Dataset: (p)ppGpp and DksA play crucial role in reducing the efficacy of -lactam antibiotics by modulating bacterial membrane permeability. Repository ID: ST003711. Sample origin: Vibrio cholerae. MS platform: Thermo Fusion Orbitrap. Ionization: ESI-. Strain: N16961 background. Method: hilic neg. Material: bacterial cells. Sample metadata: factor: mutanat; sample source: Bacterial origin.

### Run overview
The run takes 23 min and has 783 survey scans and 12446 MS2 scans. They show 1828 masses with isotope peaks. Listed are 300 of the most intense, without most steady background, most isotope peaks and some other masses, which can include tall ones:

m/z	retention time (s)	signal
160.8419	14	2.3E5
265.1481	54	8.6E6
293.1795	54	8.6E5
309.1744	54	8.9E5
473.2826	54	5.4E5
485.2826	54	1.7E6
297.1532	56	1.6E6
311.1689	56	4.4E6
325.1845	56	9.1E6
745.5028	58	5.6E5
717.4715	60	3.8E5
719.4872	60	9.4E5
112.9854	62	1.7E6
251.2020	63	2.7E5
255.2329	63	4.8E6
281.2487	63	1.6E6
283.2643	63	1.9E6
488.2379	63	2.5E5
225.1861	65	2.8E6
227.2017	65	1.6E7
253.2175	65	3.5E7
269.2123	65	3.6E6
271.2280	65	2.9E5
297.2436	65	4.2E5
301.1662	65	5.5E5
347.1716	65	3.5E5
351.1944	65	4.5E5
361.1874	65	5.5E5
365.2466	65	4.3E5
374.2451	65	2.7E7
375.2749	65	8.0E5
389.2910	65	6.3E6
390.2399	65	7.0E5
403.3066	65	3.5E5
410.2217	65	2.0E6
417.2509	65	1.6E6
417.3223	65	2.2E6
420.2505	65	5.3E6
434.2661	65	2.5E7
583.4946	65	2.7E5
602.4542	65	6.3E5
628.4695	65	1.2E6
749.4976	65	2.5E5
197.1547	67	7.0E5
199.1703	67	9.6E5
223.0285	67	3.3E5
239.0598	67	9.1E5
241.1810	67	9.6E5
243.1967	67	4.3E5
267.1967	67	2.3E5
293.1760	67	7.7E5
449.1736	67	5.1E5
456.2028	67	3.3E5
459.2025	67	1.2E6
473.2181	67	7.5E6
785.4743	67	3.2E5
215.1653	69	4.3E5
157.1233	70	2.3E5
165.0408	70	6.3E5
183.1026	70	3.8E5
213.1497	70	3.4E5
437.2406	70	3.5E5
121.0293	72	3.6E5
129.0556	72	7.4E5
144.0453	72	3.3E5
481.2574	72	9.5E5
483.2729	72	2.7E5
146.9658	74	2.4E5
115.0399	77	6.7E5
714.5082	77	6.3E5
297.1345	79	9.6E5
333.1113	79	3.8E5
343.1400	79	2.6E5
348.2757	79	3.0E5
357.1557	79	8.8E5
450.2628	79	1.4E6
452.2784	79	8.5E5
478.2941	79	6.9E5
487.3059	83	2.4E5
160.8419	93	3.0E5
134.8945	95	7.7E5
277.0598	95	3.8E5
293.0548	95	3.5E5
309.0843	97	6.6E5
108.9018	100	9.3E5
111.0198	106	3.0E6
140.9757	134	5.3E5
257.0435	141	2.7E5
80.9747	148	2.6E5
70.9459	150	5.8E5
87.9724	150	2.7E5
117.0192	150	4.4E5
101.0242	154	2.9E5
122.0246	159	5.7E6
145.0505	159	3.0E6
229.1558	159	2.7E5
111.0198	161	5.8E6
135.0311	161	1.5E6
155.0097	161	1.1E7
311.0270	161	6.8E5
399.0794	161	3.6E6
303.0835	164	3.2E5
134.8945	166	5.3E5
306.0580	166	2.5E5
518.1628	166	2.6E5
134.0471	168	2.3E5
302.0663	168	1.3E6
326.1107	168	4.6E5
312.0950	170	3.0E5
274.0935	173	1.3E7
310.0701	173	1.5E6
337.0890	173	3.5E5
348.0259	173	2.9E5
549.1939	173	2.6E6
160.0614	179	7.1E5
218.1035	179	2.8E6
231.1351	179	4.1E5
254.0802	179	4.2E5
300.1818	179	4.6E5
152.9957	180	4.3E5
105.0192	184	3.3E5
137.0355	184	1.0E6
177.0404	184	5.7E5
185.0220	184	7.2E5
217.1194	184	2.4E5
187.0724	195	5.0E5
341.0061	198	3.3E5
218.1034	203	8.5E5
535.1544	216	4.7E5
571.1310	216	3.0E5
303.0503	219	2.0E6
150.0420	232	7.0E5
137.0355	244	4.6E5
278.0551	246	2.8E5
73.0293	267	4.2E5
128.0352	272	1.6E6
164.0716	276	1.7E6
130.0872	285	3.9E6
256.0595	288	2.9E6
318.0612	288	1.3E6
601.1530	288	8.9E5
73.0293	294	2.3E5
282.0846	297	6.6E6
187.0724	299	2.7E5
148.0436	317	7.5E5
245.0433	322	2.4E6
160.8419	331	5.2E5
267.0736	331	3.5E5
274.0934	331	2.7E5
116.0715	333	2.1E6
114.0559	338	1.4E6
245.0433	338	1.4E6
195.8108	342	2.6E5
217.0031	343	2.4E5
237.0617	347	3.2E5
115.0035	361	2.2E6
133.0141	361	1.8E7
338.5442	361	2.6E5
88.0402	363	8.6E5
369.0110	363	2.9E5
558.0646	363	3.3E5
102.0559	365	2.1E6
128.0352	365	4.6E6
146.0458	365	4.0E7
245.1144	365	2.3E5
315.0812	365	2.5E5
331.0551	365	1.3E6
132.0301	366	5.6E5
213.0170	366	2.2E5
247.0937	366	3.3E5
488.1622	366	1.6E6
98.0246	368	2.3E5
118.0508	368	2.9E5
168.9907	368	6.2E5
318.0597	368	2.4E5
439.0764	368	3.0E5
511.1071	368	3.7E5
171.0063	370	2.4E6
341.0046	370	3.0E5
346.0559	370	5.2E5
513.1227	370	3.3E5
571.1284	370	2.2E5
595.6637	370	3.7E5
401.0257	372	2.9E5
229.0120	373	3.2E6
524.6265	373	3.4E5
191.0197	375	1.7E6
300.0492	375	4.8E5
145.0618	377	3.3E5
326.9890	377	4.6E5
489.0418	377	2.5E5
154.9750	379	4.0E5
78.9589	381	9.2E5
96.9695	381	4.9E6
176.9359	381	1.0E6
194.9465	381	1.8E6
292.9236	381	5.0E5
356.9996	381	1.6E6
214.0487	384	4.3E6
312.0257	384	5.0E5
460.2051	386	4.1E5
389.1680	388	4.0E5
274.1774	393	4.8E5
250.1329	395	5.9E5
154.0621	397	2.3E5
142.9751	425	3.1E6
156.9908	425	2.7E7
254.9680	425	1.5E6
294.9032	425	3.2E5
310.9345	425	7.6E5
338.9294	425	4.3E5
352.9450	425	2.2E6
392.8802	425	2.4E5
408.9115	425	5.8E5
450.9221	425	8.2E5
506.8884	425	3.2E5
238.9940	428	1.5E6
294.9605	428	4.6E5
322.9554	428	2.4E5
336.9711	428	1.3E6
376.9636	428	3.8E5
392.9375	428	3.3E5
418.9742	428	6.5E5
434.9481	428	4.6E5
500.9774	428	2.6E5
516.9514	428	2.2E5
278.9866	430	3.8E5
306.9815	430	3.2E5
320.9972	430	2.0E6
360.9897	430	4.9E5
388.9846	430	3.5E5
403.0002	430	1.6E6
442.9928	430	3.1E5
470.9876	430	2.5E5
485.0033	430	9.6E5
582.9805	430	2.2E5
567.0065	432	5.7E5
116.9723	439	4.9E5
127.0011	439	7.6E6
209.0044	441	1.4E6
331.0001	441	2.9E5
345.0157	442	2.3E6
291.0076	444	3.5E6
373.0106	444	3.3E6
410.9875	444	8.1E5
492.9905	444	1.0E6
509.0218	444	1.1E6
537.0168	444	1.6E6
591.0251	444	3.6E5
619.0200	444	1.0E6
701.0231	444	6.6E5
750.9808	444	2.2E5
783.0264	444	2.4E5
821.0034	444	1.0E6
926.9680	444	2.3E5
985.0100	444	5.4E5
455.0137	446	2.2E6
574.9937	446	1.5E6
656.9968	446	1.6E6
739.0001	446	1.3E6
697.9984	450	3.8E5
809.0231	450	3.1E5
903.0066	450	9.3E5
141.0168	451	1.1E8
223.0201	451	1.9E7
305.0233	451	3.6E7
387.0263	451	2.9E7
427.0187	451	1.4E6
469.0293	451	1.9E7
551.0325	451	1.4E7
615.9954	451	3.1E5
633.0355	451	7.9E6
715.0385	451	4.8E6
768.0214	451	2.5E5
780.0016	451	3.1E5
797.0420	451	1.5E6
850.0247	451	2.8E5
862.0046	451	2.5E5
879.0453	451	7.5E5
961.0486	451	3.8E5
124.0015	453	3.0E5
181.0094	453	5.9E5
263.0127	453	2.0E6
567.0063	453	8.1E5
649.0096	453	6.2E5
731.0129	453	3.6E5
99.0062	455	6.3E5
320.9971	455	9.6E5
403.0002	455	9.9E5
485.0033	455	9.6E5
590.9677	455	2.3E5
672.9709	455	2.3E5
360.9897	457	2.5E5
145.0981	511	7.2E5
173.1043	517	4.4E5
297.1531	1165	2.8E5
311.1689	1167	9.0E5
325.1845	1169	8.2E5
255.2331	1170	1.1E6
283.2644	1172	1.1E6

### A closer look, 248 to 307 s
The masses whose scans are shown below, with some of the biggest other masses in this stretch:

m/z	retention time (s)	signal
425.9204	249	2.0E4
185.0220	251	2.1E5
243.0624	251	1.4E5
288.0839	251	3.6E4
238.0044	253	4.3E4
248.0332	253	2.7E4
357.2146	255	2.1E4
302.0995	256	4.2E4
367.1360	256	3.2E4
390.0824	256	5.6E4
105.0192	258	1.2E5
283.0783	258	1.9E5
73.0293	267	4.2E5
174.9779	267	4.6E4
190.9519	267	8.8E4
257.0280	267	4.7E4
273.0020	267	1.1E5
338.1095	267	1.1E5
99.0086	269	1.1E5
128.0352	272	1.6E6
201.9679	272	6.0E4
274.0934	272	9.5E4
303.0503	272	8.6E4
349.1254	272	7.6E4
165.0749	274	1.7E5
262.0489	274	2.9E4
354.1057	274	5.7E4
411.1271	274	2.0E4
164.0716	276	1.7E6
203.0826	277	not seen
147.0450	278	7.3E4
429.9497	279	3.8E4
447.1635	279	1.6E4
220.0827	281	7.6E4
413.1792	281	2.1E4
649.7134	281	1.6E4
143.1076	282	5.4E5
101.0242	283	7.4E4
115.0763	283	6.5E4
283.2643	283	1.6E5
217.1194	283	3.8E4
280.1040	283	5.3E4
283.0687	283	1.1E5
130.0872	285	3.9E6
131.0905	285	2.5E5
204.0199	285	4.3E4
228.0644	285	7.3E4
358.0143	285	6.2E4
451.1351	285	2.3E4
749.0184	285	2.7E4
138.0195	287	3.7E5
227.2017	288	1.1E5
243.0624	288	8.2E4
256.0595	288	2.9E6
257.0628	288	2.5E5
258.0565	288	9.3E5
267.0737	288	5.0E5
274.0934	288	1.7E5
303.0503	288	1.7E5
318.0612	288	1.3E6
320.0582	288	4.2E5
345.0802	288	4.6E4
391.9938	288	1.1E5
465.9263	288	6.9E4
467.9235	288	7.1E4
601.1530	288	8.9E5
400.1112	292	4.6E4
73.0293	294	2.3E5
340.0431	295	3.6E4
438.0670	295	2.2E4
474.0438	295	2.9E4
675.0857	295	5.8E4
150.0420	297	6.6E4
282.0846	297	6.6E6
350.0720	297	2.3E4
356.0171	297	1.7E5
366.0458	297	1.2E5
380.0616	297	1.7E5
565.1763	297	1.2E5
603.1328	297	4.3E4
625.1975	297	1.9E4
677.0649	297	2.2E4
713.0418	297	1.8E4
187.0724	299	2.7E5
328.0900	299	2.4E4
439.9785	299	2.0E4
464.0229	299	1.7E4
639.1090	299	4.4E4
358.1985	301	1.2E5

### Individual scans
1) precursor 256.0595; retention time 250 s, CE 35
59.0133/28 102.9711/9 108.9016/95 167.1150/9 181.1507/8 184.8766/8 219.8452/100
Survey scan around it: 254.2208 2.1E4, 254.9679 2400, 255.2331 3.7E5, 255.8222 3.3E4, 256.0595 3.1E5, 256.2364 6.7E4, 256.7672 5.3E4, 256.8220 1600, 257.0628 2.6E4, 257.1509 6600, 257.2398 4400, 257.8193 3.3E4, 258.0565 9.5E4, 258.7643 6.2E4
Reads as inorganic or metal-containing ion.

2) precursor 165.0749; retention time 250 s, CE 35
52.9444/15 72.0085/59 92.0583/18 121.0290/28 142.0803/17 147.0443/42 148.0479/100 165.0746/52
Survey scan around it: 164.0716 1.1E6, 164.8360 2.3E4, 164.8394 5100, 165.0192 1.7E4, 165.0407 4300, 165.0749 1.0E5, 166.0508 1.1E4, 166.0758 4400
Ion formula C9H10NO2-; adduct and structure open. What was isolated is the M+1 isotope of that ion.

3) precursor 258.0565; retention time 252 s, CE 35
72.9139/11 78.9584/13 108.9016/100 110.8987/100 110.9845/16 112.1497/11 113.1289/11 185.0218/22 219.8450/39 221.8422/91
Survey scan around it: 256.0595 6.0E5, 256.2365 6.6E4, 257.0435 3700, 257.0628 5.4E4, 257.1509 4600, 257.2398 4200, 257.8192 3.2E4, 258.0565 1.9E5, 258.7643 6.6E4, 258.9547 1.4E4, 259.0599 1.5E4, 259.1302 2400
Reads as inorganic or metal-containing ion.

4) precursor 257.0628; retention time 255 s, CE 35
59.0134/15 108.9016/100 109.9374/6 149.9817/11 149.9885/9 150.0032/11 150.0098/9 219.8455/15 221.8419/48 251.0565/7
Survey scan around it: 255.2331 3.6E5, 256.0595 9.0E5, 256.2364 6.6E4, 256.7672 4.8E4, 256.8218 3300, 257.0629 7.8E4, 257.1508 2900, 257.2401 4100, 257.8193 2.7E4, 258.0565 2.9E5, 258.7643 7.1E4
Ion formula C8H15ClNO6-; adduct and structure open. What was isolated is the M+1 isotope of that ion.

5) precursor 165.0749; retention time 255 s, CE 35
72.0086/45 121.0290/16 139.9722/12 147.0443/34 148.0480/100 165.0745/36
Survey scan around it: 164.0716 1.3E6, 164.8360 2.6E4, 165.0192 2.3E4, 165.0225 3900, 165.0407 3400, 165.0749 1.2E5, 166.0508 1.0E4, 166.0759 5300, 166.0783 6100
Ion formula C9H10NO2-; adduct and structure open. What was isolated is the M+1 isotope of that ion.

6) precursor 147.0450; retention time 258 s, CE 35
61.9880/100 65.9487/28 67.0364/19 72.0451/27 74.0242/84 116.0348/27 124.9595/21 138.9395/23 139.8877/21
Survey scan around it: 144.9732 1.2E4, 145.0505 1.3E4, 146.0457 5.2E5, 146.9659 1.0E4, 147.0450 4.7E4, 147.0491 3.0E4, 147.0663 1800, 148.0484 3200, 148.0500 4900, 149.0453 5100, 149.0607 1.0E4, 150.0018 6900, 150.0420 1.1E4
Best ion formula, uncertain: C9H7O2-. Much of the strong signal is not assigned to this ion.

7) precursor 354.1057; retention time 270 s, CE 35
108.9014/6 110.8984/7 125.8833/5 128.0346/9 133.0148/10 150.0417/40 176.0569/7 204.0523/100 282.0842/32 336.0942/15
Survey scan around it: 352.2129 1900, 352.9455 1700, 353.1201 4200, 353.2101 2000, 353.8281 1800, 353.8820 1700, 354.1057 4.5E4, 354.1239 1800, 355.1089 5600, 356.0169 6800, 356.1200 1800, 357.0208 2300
C13H16N5O7-; most likely C13H17N5O7 as [M-H]-. No structure assigned. Class: Purine nucleosides.
Fragment ions:
- 128.0346 C5H6NO3-
- 150.0417 C5H4N5O-
- 176.0569 C7H6N5O-
- 204.0523 C8H6N5O2-
- 282.0842 C10H12N5O5- loss of C3H4O2
- 336.0942 C13H14N5O6- loss of H2O
Ranked candidates for C13H17N5O7 [M-H]-:
- CC1(O)Nc2nc3c(ncn3C3OC(CO)C(O)C3O)c(=O)n2C1O, p=12%
- CC(=O)C(O)Nc1nc2c(ncn2C2OC(CO)C(O)C2O)c(=O)[nH]1 (in silico), p=6%
- CC1(O)C(O)Nc2nc3c(ncn3C3OC(CO)C(O)C3O)c(=O)n21, p=3%
- none of these, p=79%

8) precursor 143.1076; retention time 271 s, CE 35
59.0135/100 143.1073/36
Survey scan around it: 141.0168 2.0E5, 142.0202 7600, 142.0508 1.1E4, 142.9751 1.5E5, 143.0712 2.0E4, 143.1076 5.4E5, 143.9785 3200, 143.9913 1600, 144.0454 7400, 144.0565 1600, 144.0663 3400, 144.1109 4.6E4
C8H15O2-; most likely C8H16O2 as [M-H]-. No structure assigned. A better scan would help confirm this.
Fragment ions:
- 59.0135 C2H3O2- loss of C6H12
- 143.1073 precursor
Ranked candidates for C8H16O2 [M-H]-:
- Hexyl acetate, CCCCCCOC(C)=O, p=22%
- none of these, p=78%

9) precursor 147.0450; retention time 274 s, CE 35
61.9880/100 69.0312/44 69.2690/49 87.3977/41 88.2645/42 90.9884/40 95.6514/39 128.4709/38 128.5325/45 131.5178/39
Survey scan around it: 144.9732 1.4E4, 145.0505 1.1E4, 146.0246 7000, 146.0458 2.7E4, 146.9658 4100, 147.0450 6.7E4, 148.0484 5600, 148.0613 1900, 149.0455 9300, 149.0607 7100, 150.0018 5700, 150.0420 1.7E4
Best ion formula, uncertain: C9H7O2-. Possibly formed in the source. Much of the strong signal is not assigned to this ion.

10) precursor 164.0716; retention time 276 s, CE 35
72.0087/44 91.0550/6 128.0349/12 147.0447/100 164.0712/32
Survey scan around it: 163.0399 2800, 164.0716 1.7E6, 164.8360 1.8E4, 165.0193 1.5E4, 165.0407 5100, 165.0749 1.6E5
C9H11NO2, seen as [M-H]-; assigned to Phenylalanine, NC(Cc1ccccc1)C(=O)O. Class: Carboxylic acids and derivatives.
Fragment ions:
- 72.0087 C2H2NO2- loss of C7H8
- 91.0550 C7H7- from *Cc1ccccc1
- 147.0447 C9H7O2- loss of NH3
- 164.0712 precursor
Ranked candidates for C9H11NO2 [M-H]-:
- Phenylalanine, NC(Cc1ccccc1)C(=O)O, p=97%
- none of these, p=3%

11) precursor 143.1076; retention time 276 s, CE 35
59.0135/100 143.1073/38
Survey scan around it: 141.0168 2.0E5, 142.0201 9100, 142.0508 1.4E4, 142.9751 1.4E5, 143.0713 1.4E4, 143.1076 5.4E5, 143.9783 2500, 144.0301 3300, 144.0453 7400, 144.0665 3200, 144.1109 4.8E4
C8H15O2-; most likely C8H16O2 as [M-H]-. No structure assigned.
Fragment ions:
- 59.0135 C2H3O2- loss of C6H12
- 143.1073 precursor
Ranked candidates for C8H16O2 [M-H]-:
- Hexyl acetate, CCCCCCOC(C)=O, p=25%
- none of these, p=75%

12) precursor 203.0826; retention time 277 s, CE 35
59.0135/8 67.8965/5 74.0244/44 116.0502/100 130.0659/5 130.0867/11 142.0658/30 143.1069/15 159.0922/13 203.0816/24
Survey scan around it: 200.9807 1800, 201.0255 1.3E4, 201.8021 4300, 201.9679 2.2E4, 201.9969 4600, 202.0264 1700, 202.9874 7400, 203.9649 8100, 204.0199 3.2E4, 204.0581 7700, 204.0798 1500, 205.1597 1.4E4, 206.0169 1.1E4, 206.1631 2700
Neutral formula C11H12N2O2 ([M-H]-); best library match Tryptophan, SMILES NC(Cc1c[nH]c2ccccc12)C(=O)O.
Fragment ions:
- 74.0244 C2H4NO2- glycinate
- 116.0502 C8H6N- from *c1c[nH]c2ccccc12
- 130.0659 C9H8N- from *Cc1c[nH]c2ccccc12
- 142.0658 C10H8N- loss of CH3NO2
- 159.0922 C10H11N2- loss of CO2
- 203.0816 precursor

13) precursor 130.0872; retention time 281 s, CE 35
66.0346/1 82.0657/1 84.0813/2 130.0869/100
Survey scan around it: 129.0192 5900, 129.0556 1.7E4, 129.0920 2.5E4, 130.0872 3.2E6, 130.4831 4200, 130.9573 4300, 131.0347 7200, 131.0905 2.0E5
Ion formula C6H12NO2-; adduct and structure open. Class: Carboxylic acids and derivatives.
Fragment ions:
- 66.0346 C4H4N-
- 82.0657 C5H8N- loss of CH4O2
- 84.0813 C5H10N- loss of CH2O2
- 130.0869 precursor

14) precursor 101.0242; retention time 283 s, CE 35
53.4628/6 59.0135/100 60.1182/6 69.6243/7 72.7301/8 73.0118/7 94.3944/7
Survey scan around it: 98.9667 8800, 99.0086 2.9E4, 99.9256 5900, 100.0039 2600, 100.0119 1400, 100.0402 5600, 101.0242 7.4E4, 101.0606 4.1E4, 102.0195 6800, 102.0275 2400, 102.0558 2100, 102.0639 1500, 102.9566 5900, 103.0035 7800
C4H5O3-; most likely C4H6O3 as [M-H]-. No structure assigned. A better scan would help confirm this.
Fragment ions:
- 59.0135 C2H3O2- loss of C2H2O
Ranked candidates for C4H6O3 [M-H]-:
- Acetic anhydride, CC(=O)OC(C)=O, p=22%
- none of these, p=78%

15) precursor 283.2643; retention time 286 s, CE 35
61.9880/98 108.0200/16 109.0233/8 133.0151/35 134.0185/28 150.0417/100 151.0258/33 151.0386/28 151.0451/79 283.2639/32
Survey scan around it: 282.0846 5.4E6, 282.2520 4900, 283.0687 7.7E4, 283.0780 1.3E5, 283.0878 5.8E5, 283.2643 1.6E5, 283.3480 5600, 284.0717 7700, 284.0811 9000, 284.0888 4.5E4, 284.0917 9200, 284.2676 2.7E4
Best ion formula, uncertain: C18H35O2-. Much of the strong signal is not assigned to this ion. The spectrum may be mixed.

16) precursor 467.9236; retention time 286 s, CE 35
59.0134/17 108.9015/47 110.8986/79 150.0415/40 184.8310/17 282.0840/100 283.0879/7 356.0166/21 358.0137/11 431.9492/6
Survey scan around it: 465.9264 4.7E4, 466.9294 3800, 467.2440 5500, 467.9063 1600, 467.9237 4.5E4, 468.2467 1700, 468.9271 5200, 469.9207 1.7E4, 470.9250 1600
Formula: undetermined. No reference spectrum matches.

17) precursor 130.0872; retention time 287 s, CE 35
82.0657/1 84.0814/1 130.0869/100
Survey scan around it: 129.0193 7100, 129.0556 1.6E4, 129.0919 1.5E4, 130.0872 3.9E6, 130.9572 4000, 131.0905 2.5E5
Ion formula C6H12NO2-; adduct and structure open. Class: Carboxylic acids and derivatives.
Fragment ions:
- 82.0657 C5H8N- loss of CH4O2
- 84.0814 C5H10N- loss of CH2O2
- 130.0869 precursor

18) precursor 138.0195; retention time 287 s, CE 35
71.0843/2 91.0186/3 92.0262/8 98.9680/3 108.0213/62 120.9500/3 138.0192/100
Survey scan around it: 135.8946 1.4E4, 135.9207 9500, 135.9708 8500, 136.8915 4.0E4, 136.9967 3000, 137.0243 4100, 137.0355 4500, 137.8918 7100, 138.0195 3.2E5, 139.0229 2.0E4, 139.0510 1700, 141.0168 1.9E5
C6H4NO3-; most likely C6H5NO3 as [M-H]-. No structure assigned.

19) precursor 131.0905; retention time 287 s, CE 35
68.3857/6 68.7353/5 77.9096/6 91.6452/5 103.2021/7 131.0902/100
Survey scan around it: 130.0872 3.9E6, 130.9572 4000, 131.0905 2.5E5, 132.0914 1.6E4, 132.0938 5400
Best ion formula, uncertain: C6H12NO2-. What was isolated is the M+1 isotope of that ion.

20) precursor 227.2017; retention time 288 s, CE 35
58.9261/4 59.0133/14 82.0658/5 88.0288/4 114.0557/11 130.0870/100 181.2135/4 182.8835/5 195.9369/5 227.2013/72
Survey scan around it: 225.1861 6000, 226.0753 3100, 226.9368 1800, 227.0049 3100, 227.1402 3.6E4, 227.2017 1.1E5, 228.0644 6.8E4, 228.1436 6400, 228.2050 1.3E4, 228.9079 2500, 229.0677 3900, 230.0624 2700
Ion formula C14H27O2-; adduct and structure open. Much of the strong signal is not assigned to this ion.

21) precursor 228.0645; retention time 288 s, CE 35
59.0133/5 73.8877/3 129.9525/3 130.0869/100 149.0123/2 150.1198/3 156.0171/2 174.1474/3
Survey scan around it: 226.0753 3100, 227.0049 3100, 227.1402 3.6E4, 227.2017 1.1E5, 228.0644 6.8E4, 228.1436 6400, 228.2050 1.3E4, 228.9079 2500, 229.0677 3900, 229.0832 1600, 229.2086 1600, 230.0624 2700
Losses from the precursor: H3PO4 to 130.0869. Tentative formulas, best first: C6H15NO6P-, score 0.88. Top candidate: [M-H]- of C6H16NO6P. If C6H15NO6P-: assigned ions: 130.0869 C6H12NO2-, 59.0133 C2H3O2-. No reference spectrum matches.

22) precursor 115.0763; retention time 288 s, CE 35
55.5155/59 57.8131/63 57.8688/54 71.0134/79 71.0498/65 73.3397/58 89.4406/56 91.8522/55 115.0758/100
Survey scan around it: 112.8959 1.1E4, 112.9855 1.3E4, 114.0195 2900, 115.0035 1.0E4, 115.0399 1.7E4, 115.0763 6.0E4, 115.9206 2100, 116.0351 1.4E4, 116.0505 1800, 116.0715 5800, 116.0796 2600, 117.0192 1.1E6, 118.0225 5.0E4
Ion formula C6H11O2-; adduct and structure open. Much of the strong signal is not assigned to this ion.

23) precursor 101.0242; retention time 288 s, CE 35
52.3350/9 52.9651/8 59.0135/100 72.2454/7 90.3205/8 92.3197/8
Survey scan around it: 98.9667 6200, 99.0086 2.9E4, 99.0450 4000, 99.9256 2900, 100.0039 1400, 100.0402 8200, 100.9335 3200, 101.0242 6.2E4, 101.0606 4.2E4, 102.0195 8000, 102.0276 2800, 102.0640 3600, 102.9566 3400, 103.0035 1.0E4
C4H5O3-; most likely C4H6O3 as [M-H]-. No structure assigned. A better scan would help confirm this.
Fragment ions:
- 59.0135 C2H3O2- loss of C2H2O
Ranked candidates for C4H6O3 [M-H]-:
- Acetic anhydride, CC(=O)OC(C)=O, p=22%
- none of these, p=78%

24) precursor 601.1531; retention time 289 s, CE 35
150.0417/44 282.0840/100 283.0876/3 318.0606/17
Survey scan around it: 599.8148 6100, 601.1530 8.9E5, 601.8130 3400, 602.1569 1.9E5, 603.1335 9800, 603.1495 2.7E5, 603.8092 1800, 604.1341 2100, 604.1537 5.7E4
Ion formula C20H26ClN10O10-; adduct and structure open. Another ion of the same compound would help confirm this.
Fragment ions:
- 150.0417 C5H4N5O-

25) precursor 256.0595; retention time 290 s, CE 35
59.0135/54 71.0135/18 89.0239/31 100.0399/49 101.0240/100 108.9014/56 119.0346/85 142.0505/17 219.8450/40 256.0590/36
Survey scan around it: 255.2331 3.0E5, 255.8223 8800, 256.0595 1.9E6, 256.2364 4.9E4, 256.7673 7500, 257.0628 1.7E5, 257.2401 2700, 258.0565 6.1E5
C8H15ClNO6-; most likely C8H15NO6 as [M+Cl]-. No structure assigned. Class: Organooxygen compounds.
Fragment ions:
- 59.0135 C2H3O2-
- 71.0135 C3H3O2-
- 89.0239 C3H5O3-
- 100.0399 C4H6NO2-
- 101.0240 C4H5O3-
- 119.0346 C4H7O4-
- 142.0505 C6H8NO3-
- 256.0590 precursor

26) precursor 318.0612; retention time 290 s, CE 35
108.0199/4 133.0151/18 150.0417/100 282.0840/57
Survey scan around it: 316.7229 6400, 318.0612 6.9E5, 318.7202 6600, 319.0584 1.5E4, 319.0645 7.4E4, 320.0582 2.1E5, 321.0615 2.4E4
Appears at about the same time as scan 24, whose fragments include this mass, so it may be a piece formed before the scan. From this scan alone: [M+Cl]- of C10H13N5O5, probably Guanosine, Nc1nc2c(ncn2C2OC(CO)C(O)C2O)c(=O)[nH]1. Class: Purine nucleosides.
Fragment ions:
- 108.0199 C4H2N3O-
- 150.0417 C5H4N5O- from *n1cnc2c(=O)[nH]c(N)nc21
- 282.0840 C10H12N5O5- loss of HCl
Ranked candidates for C10H13N5O5 [M+Cl]-:
- Guanosine, Nc1nc2c(ncn2C2OC(CO)C(O)C2O)c(=O)[nH]1, p=87%
- none of these, p=13%

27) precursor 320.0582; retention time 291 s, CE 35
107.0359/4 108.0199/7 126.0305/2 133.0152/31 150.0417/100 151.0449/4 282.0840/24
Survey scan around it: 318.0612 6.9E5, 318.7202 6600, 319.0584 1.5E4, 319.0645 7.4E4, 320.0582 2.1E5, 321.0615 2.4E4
[M+Cl]- of C10H13N5O5, probably Guanosine, Nc1nc2c(ncn2C2OC(CO)C(O)C2O)c(=O)[nH]1. What was isolated is the M+2 isotope of that ion.

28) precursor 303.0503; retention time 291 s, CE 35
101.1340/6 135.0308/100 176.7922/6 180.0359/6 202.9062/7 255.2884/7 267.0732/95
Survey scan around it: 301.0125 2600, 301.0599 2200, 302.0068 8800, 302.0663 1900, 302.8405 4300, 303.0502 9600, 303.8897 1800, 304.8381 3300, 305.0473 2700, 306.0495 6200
Ion formula C10H12ClN4O5-; adduct and structure open.
Fragment ions:
- 135.0308 C5H3N4O-
- 267.0732 C10H11N4O5- loss of HCl

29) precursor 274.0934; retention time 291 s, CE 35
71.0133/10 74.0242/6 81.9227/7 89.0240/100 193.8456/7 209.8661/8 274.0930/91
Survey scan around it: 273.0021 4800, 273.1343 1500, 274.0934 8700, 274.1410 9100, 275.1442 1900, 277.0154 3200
C11H16NO7-; most likely C11H17NO7 as [M-H]-. No structure assigned.
Fragment ions:
- 71.0133 C3H3O2-
- 74.0242 C2H4NO2-
- 89.0240 C3H5O3-
- 274.0930 precursor
Ranked candidates for C11H17NO7 [M-H]-:
- CC(O)=NC1C2OCC(O2)C(O)C1OC(C)C(=O)O, p=36%
- CC(=O)NC1C2COC(O2)C(O)C1OC(C)C(=O)O, p=6%
- none of these, p=58%

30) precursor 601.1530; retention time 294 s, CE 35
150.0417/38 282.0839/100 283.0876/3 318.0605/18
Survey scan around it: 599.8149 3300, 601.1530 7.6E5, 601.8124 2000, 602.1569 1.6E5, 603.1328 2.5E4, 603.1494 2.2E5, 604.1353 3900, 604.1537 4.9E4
Ion formula C20H26ClN10O10-; adduct and structure open. Another ion of the same compound would help confirm this.
Fragment ions:
- 150.0417 C5H4N5O-

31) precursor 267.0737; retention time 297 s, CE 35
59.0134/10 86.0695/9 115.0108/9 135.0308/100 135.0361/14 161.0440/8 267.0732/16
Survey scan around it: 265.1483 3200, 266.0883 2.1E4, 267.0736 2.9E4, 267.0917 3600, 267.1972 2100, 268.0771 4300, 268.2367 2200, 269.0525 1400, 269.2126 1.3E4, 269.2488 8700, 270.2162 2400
[M-H]- of C10H12N4O5; a weak lead is Inosine, O=c1nc[nH]c2c1ncn2C1OC(CO)C(O)C1O or something close to it.
Fragment ions:
- 59.0134 C2H3O2-
- 135.0308 C5H3N4O-
- 267.0732 precursor
Ranked candidates for C10H12N4O5 [M-H]-:
- Inosine, O=c1nc[nH]c2c1ncn2C1OC(CO)C(O)C1O, p=47%
- Allopurinol riboside, OCC1OC(n2ncc3c(O)ncnc32)C(O)C1O, p=13%
- none of these, p=40%

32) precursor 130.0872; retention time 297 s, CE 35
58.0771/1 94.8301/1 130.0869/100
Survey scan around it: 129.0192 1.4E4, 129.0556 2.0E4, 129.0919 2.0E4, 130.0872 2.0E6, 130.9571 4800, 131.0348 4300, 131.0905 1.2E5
Best ion formula, uncertain: C6H12NO2-. A better scan would help confirm this.

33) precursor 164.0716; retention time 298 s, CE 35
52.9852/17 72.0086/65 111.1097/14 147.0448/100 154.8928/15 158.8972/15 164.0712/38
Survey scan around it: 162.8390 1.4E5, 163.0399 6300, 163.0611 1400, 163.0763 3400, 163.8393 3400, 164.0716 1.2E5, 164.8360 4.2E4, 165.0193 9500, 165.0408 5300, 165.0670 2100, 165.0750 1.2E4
C9H10NO2-; most likely C9H11NO2 as [M-H]-. No structure assigned.
Fragment ions:
- 72.0086 C2H2NO2- loss of C7H8
- 147.0448 C9H7O2- loss of NH3
- 164.0712 precursor
Ranked candidates for C9H11NO2 [M-H]-:
- Phenylalanine, NC(Cc1ccccc1)C(=O)O, p=49%
- none of these, p=51%

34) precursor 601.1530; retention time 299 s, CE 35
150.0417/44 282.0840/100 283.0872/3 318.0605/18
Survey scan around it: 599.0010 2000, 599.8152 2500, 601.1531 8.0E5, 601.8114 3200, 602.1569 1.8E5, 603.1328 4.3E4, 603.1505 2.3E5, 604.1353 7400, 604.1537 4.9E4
Ion formula C20H26ClN10O10-; adduct and structure open. Another ion of the same compound would help confirm this.
Fragment ions:
- 150.0417 C5H4N5O-

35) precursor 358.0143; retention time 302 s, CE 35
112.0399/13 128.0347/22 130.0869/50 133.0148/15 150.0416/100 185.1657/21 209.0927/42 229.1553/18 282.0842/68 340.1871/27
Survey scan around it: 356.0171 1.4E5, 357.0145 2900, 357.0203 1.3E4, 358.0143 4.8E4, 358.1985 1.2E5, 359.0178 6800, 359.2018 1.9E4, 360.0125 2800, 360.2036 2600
Formula: undetermined. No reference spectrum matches. The spectrum may be mixed.

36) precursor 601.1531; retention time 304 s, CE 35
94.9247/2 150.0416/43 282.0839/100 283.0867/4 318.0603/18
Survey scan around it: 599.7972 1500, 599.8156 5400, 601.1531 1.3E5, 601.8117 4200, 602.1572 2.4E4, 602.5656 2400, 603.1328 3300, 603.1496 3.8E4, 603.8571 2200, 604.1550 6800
Ion formula C20H26ClN10O10-; adduct and structure open. Another ion of the same compound would help confirm this.
Fragment ions:
- 150.0416 C5H4N5O-

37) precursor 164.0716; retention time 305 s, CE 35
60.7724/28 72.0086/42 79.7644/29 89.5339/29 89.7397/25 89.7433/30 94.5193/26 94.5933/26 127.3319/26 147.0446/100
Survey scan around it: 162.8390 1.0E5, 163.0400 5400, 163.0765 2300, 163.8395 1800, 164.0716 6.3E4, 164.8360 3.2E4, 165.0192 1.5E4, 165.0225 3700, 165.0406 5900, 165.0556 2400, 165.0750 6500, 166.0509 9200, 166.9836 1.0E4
C9H10NO2-; most likely C9H11NO2 as [M-H]-. No structure assigned. Much of the strong signal is not assigned to this ion.

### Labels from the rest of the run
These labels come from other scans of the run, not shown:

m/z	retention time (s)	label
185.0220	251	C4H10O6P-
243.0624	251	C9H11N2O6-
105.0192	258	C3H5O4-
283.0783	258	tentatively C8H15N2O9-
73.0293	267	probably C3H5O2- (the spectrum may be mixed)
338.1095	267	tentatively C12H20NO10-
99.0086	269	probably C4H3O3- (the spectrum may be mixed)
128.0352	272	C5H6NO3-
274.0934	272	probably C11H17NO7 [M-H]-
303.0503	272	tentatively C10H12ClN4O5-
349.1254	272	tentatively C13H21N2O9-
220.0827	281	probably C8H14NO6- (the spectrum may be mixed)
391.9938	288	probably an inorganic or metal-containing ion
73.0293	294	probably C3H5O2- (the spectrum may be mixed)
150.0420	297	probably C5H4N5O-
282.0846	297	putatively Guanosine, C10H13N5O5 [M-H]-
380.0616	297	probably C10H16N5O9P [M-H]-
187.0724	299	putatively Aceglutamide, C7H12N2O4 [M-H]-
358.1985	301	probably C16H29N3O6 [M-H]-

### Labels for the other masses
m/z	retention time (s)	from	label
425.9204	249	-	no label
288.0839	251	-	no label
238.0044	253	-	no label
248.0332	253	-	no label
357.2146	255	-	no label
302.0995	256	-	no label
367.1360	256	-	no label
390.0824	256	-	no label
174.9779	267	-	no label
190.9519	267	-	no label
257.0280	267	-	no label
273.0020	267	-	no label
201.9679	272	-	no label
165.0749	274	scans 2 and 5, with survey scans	probably an isotope peak of 164.0716
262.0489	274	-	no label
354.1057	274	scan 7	probably C13H17N5O7 [M-H]-
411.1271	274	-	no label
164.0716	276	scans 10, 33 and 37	Phenylalanine, C9H11NO2 [M-H]-
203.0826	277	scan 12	putatively Tryptophan, C11H12N2O2 [M-H]- (not in the survey scan, so doubtful)
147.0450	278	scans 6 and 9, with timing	C9H7O2-, probably an in-source fragment of the molecule that gives 164.0716 (Phenylalanine)
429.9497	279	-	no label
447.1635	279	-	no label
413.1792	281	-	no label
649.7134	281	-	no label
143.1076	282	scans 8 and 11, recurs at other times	probably C8H16O2 [M-H]- (perhaps background, or a peak's tail)
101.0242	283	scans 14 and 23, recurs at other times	probably C4H6O3 [M-H]- (perhaps background, or a peak's tail)
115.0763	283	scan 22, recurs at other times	probably C6H11O2- (the spectrum may be mixed) (perhaps background, or a peak's tail)
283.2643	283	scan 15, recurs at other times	tentatively C18H35O2- (the spectrum may be mixed) (perhaps background, or a peak's tail)
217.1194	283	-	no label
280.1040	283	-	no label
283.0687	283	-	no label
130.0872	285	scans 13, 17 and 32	C6H12NO2-
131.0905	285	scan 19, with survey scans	probably an isotope peak of 130.0872
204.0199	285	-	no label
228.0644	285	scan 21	no label
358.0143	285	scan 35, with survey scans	probably an isotope peak of 356.0171
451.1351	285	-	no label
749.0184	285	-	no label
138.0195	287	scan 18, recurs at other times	probably C6H5NO3 [M-H]- (perhaps background, or a peak's tail)
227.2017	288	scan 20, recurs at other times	probably C14H27O2- (the spectrum may be mixed) (perhaps background, or a peak's tail)
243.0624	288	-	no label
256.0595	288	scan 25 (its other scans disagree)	probably C8H15NO6 [M+Cl]-
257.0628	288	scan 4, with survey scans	probably an isotope peak of 256.0595
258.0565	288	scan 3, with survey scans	probably an isotope peak of 256.0595
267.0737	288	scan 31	tentatively Inosine or an isomer, C10H12N4O5 [M-H]-
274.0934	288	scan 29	probably C11H17NO7 [M-H]-
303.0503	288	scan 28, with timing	probably [M+Cl]- of the molecule that gives 267.0737 (tentatively Inosine or an isomer)
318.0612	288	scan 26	likely Guanosine, C10H13N5O5 [M+Cl]-
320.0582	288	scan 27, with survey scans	probably an isotope peak of 318.0612
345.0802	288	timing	probably [M+NO3]- of the molecule that gives 318.0612 (likely Guanosine)
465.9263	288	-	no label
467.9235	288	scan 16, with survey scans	probably an isotope peak of 465.9263
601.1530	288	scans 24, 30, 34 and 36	probably C20H26ClN10O10-
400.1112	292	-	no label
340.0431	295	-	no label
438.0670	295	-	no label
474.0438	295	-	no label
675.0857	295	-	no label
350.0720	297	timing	probably [M-H+HCOONa]- of the molecule that gives 282.0846 (putatively Guanosine)
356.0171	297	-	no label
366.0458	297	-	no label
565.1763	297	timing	probably [2M-H]- of the molecule that gives 282.0846 (putatively Guanosine)
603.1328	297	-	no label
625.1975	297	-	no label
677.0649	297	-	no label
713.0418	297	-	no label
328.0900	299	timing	probably [M+HCOO]- of the molecule that gives 282.0846 (putatively Guanosine)
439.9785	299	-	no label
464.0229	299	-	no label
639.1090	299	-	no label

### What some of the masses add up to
- At 276 s, 2 masses probably come from one molecule, Phenylalanine (C9H11NO2): 164.0716 [M-H]- and 147.0450 fragment.
- At 288 s, 2 masses probably come from one molecule, likely Guanosine (C10H13N5O5): 318.0612 [M+Cl]- and 345.0802 [M+NO3]-.
- At 288 s, 2 masses probably come from one molecule, tentatively Inosine or an isomer (C10H12N4O5): 267.0737 [M-H]- and 303.0503 [M+Cl]-.
- At 297 s, 4 masses probably come from one molecule, putatively Guanosine (C10H13N5O5): 282.0846 [M-H]-, 328.0900 [M+HCOO]-, 350.0720 [M-H+HCOONa]- and 565.1763 [2M-H]-.